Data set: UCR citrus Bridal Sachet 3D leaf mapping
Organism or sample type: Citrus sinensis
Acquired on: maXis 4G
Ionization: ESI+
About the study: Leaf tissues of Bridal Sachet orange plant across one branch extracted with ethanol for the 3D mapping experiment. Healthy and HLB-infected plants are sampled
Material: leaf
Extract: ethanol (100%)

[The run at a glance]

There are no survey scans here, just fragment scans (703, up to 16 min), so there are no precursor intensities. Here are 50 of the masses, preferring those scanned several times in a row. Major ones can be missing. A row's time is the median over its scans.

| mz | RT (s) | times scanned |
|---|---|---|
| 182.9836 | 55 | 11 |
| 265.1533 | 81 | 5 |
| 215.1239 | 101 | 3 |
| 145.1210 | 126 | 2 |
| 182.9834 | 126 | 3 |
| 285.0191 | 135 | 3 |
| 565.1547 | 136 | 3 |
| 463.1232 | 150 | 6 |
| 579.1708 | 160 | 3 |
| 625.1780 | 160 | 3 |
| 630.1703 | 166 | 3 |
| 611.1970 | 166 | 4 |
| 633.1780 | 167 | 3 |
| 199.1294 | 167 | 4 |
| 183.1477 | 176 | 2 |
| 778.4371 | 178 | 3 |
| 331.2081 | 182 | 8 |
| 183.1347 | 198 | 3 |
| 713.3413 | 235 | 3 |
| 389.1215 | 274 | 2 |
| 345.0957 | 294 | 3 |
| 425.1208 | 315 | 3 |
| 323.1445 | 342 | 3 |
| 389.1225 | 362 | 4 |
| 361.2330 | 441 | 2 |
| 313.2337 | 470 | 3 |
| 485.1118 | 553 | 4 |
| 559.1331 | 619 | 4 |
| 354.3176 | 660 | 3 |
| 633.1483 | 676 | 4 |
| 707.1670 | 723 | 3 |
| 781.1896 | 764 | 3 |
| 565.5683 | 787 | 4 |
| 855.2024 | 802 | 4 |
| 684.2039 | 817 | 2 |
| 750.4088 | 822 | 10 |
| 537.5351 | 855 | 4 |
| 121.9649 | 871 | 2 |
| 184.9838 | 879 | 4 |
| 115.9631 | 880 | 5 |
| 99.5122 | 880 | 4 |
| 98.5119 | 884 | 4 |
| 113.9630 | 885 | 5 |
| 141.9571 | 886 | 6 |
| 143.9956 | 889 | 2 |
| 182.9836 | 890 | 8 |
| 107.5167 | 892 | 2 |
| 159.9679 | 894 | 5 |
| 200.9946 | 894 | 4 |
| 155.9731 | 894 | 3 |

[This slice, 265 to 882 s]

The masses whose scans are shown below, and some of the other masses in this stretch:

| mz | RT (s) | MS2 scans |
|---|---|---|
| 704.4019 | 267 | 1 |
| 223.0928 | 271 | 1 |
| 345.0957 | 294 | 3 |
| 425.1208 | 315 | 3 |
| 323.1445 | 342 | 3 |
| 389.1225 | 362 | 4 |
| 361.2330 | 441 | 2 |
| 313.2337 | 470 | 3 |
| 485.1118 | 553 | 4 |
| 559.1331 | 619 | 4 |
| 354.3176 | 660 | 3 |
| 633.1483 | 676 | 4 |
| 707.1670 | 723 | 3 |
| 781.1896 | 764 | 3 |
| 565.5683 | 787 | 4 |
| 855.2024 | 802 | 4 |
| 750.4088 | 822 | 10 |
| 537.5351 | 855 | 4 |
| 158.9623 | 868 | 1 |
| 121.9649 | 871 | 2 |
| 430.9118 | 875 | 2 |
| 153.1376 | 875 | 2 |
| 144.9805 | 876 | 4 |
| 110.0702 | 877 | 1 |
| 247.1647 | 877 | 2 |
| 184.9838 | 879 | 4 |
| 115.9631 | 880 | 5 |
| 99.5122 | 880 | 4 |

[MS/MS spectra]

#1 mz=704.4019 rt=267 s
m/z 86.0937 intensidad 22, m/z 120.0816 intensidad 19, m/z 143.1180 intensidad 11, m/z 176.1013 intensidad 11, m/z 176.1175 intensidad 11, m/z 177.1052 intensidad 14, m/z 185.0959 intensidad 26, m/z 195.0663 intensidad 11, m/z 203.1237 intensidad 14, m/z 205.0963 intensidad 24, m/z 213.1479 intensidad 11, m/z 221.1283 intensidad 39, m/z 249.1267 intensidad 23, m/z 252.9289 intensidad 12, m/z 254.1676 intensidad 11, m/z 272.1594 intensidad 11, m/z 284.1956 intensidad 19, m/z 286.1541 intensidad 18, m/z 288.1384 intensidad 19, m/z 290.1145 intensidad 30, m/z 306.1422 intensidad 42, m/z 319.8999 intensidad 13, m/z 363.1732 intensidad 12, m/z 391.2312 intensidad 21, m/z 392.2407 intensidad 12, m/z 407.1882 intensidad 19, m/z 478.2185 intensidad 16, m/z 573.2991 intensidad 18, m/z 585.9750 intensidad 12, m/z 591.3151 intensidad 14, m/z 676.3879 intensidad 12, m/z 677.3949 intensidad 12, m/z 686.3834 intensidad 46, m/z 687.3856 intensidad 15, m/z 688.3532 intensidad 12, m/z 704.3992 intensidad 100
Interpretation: Likely formula C34H53N7O9 ([M+H]+, ion C34H54N7O9+). Estimated probability 0.83. Class: Carboxylic acids and derivatives. A better scan would help confirm this.
Peak assignments:
  m/z 120.0816 C8H10N+
  m/z 143.1180 C7H15N2O+
  m/z 176.1013 C6H14N3O3+
  m/z 176.1175 C10H14N3+
  m/z 185.0959 C13H13O+
  m/z 203.1237 C6H15N6O2+
  m/z 205.0963 C11H13N2O2+
  m/z 213.1479 C12H21O3+
  m/z 221.1283 C12H17N2O2+
  m/z 249.1267 C18H17O+
  m/z 284.1956 C14H26N3O3+
  m/z 286.1541 C16H20N3O2+
  m/z 478.2185 C23H32N3O8+
  m/z 686.3834 C34H52N7O8+
  m/z 704.3992 C34H54N7O9+ precursor

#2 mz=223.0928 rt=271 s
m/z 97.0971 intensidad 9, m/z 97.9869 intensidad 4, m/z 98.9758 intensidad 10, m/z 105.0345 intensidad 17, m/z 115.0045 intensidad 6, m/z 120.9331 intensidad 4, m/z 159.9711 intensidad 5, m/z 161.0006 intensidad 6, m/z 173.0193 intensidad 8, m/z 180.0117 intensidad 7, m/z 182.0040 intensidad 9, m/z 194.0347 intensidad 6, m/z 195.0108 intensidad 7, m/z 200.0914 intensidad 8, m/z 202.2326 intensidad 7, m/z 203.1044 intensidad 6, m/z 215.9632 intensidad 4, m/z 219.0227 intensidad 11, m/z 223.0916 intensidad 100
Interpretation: Best ion formula, uncertain: C10H16NaO4+. Another ion of the same compound would help confirm this.

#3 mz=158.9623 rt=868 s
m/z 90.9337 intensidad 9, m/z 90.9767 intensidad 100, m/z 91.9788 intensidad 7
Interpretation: Likely salt cluster ion. A better scan would help confirm this. Estimated probability 0.94.

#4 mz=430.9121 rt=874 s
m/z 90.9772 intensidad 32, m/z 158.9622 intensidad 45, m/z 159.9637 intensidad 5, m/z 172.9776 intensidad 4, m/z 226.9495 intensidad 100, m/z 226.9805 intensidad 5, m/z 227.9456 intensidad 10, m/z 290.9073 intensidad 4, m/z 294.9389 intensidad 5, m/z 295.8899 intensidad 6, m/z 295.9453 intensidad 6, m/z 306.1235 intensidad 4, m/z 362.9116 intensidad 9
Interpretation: Likely salt cluster ion. Estimated probability 0.80.

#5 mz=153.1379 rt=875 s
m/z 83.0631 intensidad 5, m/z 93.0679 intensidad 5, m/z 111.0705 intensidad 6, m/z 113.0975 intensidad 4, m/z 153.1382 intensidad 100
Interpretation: Best ion formula, uncertain: C9H17N2+. A better scan would help confirm this.

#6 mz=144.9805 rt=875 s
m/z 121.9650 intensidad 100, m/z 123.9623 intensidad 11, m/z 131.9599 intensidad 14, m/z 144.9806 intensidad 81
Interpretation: Likely inorganic or metal-containing ion. A better scan would help confirm this. Estimated probability 0.73.

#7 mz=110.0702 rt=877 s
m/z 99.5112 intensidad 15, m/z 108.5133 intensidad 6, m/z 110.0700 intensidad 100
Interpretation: Ion formula C5H8N3+; adduct and structure open. A better scan would help confirm this.

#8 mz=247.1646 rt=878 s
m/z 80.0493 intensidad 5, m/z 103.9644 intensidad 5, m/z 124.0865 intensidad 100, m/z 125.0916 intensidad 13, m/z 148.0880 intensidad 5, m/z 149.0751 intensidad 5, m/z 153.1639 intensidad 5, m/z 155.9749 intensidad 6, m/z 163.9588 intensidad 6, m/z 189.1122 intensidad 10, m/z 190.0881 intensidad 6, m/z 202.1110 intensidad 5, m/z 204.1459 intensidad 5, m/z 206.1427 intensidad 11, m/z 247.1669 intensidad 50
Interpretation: Ion formula C12H19N6+; adduct and structure open. A better scan would help confirm this. Estimated probability 0.97.
Peak assignments:
  m/z 80.0493 C5H6N+
  m/z 124.0865 C6H10N3+
  m/z 189.1122 C10H13N4+
  m/z 247.1669 C12H19N6+ precursor

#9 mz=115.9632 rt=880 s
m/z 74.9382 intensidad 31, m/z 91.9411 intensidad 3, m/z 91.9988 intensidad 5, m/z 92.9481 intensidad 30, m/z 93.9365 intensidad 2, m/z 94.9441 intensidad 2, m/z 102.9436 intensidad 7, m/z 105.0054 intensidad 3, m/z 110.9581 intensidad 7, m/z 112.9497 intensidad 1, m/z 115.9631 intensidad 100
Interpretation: Likely inorganic or metal-containing ion. Estimated probability 0.80.

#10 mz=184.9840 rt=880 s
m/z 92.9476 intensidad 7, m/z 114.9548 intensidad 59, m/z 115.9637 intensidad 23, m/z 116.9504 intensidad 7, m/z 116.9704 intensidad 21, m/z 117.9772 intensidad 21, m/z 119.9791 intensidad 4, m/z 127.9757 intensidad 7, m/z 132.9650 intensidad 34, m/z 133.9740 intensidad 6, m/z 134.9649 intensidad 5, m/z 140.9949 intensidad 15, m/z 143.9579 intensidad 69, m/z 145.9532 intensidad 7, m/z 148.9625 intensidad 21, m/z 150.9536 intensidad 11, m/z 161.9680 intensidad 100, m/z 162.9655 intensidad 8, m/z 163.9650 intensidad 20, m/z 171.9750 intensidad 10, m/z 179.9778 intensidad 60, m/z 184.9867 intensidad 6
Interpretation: Likely inorganic or metal-containing ion. Estimated probability 0.80.

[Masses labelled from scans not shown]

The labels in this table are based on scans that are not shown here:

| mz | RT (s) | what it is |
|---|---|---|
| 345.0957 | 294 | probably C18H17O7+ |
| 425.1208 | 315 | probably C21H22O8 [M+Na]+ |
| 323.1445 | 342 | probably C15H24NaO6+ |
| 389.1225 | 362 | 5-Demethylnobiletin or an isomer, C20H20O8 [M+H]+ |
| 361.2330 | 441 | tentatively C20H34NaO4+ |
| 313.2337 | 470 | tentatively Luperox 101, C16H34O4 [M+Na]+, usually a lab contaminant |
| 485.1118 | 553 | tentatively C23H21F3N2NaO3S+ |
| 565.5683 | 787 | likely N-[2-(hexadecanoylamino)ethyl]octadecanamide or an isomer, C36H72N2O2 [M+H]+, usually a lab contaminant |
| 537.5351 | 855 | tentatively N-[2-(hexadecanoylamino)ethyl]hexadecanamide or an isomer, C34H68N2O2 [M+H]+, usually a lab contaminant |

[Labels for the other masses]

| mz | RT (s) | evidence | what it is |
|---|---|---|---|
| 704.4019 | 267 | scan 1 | probably C34H53N7O9 [M+H]+ |
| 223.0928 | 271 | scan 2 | tentatively C10H16NaO4+ |
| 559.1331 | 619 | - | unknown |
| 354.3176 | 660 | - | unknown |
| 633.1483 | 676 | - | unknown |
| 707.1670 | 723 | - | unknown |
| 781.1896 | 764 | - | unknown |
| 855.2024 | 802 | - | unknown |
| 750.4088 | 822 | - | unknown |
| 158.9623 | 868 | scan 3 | probably a salt cluster ion |
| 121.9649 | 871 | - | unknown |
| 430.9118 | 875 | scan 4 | probably a salt cluster ion |
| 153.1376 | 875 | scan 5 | tentatively C9H17N2+ |
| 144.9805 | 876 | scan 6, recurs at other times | probably an inorganic or metal-containing ion (perhaps background, or a peak's tail) |
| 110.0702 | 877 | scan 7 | probably C5H8N3+ |
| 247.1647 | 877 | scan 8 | probably C12H19N6+ |
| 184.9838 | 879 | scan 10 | probably an inorganic or metal-containing ion |
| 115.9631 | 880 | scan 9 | probably an inorganic or metal-containing ion |
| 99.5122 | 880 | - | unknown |